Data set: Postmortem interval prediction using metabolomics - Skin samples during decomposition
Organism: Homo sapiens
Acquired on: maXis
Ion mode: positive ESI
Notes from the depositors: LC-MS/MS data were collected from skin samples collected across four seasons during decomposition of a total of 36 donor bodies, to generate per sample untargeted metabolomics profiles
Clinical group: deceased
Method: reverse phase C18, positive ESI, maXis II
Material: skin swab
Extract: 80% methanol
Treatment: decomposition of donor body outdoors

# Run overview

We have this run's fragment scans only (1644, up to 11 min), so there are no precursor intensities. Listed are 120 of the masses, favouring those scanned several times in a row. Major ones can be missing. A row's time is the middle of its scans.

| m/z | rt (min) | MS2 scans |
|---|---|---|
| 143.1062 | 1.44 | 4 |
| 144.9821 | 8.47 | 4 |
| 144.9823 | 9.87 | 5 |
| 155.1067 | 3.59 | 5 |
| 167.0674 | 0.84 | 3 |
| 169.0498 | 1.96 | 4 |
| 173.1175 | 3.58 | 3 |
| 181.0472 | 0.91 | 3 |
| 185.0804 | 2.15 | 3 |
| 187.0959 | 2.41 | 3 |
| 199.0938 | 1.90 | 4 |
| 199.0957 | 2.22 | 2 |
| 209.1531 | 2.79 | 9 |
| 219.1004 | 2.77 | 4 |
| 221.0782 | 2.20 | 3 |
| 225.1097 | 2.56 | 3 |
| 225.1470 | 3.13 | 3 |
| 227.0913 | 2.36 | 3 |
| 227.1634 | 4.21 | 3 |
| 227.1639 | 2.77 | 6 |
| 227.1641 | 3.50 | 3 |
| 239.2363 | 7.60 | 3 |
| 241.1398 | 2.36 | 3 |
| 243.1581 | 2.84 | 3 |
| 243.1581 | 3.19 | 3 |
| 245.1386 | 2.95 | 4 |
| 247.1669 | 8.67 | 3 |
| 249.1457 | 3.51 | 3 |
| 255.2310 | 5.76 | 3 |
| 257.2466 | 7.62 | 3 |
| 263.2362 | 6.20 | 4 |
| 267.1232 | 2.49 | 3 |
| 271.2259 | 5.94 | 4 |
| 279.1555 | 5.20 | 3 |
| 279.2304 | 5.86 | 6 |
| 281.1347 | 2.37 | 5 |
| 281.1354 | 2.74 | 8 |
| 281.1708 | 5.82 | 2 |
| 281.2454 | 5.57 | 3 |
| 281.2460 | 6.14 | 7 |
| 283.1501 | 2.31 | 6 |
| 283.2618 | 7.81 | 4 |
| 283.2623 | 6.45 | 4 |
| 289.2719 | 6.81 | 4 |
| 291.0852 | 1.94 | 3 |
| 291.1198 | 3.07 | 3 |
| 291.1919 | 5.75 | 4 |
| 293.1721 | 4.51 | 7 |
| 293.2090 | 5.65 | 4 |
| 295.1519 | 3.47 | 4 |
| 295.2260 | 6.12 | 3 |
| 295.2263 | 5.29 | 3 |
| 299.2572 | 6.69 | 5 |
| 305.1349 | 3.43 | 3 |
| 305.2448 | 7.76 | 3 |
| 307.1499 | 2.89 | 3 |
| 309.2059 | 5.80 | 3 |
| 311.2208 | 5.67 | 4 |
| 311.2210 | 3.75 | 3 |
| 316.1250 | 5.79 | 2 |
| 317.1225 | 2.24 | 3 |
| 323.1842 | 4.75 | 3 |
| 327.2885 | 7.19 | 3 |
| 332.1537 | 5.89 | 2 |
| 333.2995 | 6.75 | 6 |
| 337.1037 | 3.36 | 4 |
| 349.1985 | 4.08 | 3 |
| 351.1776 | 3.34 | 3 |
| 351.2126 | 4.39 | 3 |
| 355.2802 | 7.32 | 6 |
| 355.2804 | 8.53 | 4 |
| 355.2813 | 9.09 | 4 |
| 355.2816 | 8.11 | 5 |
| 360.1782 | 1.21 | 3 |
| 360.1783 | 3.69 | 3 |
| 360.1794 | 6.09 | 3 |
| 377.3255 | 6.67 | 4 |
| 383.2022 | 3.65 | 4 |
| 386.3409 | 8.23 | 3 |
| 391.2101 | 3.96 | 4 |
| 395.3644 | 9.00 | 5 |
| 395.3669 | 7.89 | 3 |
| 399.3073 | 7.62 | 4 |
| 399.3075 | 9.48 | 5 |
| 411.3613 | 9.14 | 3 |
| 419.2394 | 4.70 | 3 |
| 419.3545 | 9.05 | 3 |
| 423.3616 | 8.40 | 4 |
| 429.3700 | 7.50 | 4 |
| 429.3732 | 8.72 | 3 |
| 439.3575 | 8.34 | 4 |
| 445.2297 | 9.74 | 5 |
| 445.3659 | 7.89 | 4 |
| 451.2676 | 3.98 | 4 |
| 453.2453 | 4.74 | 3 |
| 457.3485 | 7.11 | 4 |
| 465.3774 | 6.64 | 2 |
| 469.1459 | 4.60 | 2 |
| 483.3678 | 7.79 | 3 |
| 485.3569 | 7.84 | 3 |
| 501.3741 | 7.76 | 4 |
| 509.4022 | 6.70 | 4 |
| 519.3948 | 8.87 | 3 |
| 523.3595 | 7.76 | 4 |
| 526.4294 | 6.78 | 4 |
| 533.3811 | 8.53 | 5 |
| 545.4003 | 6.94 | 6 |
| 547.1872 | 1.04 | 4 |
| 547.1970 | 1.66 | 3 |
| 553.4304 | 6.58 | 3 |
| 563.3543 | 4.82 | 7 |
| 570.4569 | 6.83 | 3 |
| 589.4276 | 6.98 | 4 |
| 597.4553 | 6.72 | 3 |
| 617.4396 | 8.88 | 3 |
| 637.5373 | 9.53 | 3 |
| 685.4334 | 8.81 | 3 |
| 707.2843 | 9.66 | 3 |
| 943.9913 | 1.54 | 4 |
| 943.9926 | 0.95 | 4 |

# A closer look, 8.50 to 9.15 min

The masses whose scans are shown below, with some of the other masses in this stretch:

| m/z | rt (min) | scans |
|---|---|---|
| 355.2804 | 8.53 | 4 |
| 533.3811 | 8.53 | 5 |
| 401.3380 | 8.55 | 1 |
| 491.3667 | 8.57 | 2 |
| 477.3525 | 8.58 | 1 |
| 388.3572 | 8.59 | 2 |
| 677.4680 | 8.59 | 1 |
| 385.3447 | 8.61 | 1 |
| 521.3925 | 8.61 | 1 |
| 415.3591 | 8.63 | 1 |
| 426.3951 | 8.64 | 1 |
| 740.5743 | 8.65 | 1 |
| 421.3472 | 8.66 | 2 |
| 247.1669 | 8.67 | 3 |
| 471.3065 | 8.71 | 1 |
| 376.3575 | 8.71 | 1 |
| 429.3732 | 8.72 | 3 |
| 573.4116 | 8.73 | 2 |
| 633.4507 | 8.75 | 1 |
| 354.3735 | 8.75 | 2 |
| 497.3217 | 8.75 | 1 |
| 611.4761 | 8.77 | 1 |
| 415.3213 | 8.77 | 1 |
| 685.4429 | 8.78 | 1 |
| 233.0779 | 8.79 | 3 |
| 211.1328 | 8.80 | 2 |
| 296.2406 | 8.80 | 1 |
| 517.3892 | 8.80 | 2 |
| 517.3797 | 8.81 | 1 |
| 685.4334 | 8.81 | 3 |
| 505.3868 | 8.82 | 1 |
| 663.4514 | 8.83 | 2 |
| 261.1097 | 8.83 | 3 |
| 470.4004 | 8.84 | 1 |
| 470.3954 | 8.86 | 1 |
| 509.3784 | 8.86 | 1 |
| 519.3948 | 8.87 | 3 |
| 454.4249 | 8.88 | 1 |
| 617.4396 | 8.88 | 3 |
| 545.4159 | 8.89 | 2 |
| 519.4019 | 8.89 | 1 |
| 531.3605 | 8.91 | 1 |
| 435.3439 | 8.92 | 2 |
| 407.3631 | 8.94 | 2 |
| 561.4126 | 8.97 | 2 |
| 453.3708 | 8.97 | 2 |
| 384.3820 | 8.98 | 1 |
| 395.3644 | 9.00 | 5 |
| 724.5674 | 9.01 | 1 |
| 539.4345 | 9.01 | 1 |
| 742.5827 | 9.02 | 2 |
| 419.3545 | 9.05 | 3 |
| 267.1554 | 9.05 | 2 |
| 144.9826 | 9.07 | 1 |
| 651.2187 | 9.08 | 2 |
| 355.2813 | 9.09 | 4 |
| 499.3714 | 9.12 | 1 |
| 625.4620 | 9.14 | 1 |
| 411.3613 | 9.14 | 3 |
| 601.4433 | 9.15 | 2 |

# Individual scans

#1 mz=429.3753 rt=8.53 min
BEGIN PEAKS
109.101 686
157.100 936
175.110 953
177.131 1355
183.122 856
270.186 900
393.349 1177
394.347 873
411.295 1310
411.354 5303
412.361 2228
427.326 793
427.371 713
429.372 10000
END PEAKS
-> Best ion formula, uncertain: C29H49O2+. A better scan would help confirm this.

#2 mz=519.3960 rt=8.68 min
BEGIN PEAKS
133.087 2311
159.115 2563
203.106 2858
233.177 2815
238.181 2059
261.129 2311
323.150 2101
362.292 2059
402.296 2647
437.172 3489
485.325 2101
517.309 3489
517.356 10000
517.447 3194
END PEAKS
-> Best ion formula, uncertain: C30H56NaO5+. This ion alone may not settle the call. Much of the strong signal is not assigned to this ion.

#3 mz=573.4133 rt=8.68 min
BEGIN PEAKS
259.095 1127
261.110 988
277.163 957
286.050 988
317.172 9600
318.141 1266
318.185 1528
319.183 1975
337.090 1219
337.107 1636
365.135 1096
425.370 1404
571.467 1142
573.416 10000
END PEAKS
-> Ion C33H58NaO6+, likely [M+Na]+ of C33H58O6; structure open. A better scan would help confirm this.
Peak assignments: 277.163: C13H25O6+; 317.172: C17H26NaO4+; 573.416: C33H58NaO6+ precursor

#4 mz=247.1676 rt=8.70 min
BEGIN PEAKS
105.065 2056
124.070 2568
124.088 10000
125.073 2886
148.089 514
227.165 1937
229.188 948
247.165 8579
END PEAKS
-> Best ion formula, uncertain: C12H19N6+. A better scan would help confirm this.
Peak assignments: 124.088: C6H10N3+ loss of C6H9N3; 247.165: C12H19N6+ precursor

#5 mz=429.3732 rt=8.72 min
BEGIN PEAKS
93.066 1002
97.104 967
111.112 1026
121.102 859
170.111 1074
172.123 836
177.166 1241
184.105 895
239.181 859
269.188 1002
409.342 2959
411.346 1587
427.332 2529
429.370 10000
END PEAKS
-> Best ion formula, uncertain: C29H49O2+. A better scan would help confirm this.

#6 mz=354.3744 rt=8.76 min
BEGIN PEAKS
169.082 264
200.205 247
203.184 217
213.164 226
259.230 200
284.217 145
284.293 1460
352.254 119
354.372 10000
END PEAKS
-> Best ion formula, uncertain: C23H48NO+. A better scan would help confirm this.
Peak assignments: 284.293: C18H38NO+ loss of C5H10; 354.372: C23H48NO+ precursor

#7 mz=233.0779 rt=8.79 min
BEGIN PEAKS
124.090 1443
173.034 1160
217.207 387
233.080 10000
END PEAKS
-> Best ion formula, uncertain: C11H14NaO4+. A better scan would help confirm this.

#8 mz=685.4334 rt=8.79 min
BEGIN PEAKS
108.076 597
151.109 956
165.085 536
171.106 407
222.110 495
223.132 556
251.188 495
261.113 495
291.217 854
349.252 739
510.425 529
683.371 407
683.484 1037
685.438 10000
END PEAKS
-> Best ion formula, uncertain: C42H63NaO4P+. This ion alone may not settle the call.

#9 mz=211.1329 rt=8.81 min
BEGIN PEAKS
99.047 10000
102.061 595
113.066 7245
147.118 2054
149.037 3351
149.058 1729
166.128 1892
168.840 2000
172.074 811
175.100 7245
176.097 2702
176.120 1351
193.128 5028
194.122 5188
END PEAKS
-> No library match. No formula scored well. Losses from the precursor: H2O + NH3 to 176.097, CH2O2 + H2O to 147.118.

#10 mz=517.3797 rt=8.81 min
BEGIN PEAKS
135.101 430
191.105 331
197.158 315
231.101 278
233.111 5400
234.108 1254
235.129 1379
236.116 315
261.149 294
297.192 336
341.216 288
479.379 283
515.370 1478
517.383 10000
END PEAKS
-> Best ion formula, uncertain: C30H54NaO5+. A better scan would help confirm this.

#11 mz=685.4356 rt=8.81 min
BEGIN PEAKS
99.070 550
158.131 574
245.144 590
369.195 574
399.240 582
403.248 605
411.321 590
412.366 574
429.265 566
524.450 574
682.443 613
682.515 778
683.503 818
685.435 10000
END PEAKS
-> Best ion formula, uncertain: C42H63NaO4P+. This ion alone may not settle the call.

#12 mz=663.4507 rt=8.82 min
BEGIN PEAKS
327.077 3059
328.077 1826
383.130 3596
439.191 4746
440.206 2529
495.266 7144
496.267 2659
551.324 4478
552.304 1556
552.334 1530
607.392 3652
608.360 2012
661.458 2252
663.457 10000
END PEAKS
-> Ion C42H64O4P+, likely [M+H]+ of C42H63O4P; structure open.

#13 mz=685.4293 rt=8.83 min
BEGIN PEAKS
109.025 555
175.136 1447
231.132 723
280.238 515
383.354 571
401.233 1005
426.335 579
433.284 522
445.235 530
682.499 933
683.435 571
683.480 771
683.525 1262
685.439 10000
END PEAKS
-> Comes out with scan 12, and together they fit one molecule, C42H63O4P, as [M+H]+ there and [M+Na]+ here. The ion is then C42H63NaO4P+.

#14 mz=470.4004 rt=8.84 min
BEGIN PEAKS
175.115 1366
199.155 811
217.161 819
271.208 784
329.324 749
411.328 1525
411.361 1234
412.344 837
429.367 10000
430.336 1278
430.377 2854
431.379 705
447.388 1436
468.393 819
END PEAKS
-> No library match. No formula scored well. Losses from the precursor: C3H9N to 411.328.

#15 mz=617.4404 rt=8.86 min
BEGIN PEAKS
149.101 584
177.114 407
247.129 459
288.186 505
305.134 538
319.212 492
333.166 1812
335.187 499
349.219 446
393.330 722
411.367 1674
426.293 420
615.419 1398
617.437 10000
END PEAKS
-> Best formula C34H57FN6OS as [M+H]+; not identified further.
Peak assignments: 149.101: C7H17OS+; 319.212: C20H31OS+; 617.437: C34H58FN6OS+ precursor

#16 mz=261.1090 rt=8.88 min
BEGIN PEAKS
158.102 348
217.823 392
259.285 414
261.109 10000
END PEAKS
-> Composition C13H18NaO4+; not identified further. This ion alone may not settle the call.

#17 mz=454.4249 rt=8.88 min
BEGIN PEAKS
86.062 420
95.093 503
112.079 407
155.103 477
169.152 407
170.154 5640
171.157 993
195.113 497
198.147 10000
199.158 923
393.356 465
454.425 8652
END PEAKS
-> Best ion formula, uncertain: C28H56NO3+.
Peak assignments: 170.154: C10H20NO+; 198.147: C11H20NO2+; 454.425: C28H56NO3+ precursor

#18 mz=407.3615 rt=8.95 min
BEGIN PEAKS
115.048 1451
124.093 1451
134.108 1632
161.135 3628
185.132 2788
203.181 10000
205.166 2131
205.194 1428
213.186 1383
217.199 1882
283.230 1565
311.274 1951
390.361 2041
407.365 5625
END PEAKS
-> Best ion formula, uncertain: C30H47+. A better scan would help confirm this. Much of the strong signal is not assigned to this ion.

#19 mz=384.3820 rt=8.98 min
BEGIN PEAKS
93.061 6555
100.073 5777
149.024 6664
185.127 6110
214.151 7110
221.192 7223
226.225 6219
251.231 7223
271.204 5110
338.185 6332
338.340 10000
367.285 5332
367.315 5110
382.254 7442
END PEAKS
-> Best ion formula, uncertain: C24H50NO2+. Much of the strong signal is not assigned to this ion.

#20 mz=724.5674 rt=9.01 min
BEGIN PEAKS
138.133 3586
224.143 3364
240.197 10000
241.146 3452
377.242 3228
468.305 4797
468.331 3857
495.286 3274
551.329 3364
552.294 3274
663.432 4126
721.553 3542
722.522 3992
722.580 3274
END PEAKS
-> Best ion formula, uncertain: C42H78NO8+. This ion alone may not settle the call.
Peak assignments: 224.143: C16H18N+; 240.197: C14H26NO2+; 468.331: C26H46NO6+

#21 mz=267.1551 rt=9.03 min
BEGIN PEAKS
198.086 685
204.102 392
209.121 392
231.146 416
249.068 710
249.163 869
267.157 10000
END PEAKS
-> Best ion formula, uncertain: C13H24NaO4+. A better scan would help confirm this.

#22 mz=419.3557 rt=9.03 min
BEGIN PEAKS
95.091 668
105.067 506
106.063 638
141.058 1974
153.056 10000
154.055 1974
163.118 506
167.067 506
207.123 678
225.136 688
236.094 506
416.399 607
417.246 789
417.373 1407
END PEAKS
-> Best ion formula, uncertain: C27H47O3+. A better scan would help confirm this.
Peak assignments: 153.056: C8H9O3+

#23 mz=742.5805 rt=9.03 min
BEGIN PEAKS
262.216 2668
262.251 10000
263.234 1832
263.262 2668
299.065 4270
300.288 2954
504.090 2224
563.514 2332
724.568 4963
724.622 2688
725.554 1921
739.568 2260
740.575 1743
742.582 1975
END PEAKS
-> Tentatively the lipid HexCer 36:2;O3 (C42H79NO9, [M+H]+).
Peak assignments: 262.216: C17H28NO+; 262.251: C18H32N+; 300.288: C18H38NO2+; 563.514: C40H67O+; 724.568: C42H78NO8+ loss of H2O; 725.554: C42H77O9+ loss of NH3; 742.582: C42H80NO9+ precursor

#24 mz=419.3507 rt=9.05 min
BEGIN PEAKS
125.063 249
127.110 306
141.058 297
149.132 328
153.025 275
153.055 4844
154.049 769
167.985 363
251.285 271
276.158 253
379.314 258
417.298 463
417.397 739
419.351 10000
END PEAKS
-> Ion C27H47O3+, likely [M+H]+ of C27H46O3; structure open. A better scan would help confirm this.
Peak assignments: 149.132: C11H17+; 153.055: C8H9O3+; 419.351: C27H47O3+ precursor

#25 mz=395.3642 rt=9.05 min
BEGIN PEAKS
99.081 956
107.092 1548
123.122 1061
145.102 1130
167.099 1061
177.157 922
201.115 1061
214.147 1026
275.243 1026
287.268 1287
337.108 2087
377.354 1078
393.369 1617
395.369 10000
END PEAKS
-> Best ion formula, uncertain: C29H47+. A better scan would help confirm this.

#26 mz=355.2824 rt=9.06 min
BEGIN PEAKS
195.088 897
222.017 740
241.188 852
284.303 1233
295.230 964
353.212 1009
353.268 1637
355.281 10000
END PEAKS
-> Best ion formula, uncertain: C21H39O4+. A better scan would help confirm this.

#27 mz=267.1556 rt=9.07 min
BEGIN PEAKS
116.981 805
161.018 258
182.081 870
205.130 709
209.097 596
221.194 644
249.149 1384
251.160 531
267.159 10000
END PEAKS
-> Best ion formula, uncertain: C13H24NaO4+. A better scan would help confirm this.

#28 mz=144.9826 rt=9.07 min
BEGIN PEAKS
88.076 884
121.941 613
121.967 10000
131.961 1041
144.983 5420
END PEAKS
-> Reads as chromium adduct ion (CrC2H7NO3+).

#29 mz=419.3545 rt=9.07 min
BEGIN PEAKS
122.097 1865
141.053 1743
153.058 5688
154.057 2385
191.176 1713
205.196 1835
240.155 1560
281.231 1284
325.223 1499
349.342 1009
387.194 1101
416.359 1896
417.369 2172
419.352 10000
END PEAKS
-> Best ion formula, uncertain: C27H47O3+. A better scan would help confirm this. Much of the strong signal is not assigned to this ion.

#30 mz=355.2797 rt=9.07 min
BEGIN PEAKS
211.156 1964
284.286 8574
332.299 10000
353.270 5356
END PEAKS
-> Best ion formula, uncertain: C21H39O4+. A better scan would help confirm this.

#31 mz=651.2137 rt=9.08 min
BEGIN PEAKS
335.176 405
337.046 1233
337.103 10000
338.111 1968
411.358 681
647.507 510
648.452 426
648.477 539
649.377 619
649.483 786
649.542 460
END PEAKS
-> Composition C36H36NaO10+; not identified further. A better scan would help confirm this.

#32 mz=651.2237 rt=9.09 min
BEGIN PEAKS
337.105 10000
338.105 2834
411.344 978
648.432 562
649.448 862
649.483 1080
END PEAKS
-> Composition C36H36NaO10+; not identified further. A better scan would help confirm this.

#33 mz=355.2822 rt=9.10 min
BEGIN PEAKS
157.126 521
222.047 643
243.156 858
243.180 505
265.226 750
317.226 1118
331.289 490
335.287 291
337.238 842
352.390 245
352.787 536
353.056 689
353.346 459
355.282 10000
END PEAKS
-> Best ion formula, uncertain: C21H39O4+. A better scan would help confirm this.

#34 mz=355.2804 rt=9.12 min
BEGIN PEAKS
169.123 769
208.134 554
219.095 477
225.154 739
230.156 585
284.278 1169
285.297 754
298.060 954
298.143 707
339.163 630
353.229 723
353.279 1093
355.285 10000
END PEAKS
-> Best ion formula, uncertain: C21H39O4+. A better scan would help confirm this.

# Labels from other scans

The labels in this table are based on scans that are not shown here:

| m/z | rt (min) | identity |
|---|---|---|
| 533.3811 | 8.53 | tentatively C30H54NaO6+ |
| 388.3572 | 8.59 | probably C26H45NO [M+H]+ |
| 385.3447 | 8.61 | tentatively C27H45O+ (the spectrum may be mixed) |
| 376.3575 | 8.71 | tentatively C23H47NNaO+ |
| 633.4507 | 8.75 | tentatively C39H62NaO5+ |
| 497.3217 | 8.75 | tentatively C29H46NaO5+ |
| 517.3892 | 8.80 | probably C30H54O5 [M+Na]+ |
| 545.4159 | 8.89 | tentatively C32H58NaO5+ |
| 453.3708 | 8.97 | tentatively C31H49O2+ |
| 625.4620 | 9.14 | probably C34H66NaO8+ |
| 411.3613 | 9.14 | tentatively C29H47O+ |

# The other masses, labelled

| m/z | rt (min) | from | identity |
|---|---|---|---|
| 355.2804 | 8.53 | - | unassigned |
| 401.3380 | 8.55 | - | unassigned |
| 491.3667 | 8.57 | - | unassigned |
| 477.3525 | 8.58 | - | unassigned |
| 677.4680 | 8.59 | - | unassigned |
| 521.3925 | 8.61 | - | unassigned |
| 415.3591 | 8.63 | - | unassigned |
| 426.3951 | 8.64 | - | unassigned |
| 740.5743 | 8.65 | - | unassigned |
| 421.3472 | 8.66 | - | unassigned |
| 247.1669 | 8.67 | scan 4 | tentatively C12H19N6+ |
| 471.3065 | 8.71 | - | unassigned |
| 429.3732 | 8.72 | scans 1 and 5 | tentatively C29H49O2+ |
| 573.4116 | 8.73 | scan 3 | probably C33H58O6 [M+Na]+ |
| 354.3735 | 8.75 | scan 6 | tentatively C23H48NO+ |
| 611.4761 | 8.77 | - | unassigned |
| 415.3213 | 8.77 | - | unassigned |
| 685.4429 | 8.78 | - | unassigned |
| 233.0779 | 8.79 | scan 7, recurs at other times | tentatively C11H14NaO4+ (perhaps background, or a peak's tail) |
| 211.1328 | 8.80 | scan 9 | unassigned |
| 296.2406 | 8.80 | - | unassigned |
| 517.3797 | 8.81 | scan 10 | tentatively C30H54NaO5+ |
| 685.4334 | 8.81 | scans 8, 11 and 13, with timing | probably [M+Na]+ of the molecule that gives 663.4514 (C42H63O4P) |
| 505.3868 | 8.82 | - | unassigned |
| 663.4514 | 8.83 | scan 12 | probably C42H63O4P [M+H]+ |
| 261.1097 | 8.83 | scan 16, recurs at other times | probably C13H18NaO4+ (perhaps background, or a peak's tail) |
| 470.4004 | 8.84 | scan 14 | unassigned |
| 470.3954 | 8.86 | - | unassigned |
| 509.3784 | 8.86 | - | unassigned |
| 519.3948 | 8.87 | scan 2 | tentatively C30H56NaO5+ (the spectrum may be mixed) |
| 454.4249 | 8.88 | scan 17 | tentatively C28H56NO3+ |
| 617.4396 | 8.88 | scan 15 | probably C34H57FN6OS [M+H]+ |
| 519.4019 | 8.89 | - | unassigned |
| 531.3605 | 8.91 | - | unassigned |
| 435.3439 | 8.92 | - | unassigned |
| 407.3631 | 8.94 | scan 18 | tentatively C30H47+ (the spectrum may be mixed) |
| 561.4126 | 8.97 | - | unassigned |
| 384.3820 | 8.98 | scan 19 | tentatively C24H50NO2+ (the spectrum may be mixed) |
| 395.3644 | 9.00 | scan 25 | tentatively C29H47+ |
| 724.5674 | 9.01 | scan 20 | tentatively C42H78NO8+ |
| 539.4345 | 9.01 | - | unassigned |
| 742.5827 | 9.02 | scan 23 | tentatively HexCer 36:2;O3, C42H79NO9 [M+H]+ |
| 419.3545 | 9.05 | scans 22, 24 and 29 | probably C27H46O3 [M+H]+ |
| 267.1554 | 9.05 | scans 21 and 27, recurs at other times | tentatively C13H24NaO4+ (perhaps background, or a peak's tail) |
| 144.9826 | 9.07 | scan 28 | probably a chromium adduct ion |
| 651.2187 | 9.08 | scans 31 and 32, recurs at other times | probably C36H36NaO10+ (perhaps background, or a peak's tail) |
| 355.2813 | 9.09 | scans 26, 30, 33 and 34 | tentatively C21H39O4+ |
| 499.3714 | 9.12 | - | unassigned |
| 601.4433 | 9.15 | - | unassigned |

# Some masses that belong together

- At 8.83 min, 2 masses probably come from one molecule, C42H63O4P: 663.4514 [M+H]+ and 685.4334 [M+Na]+.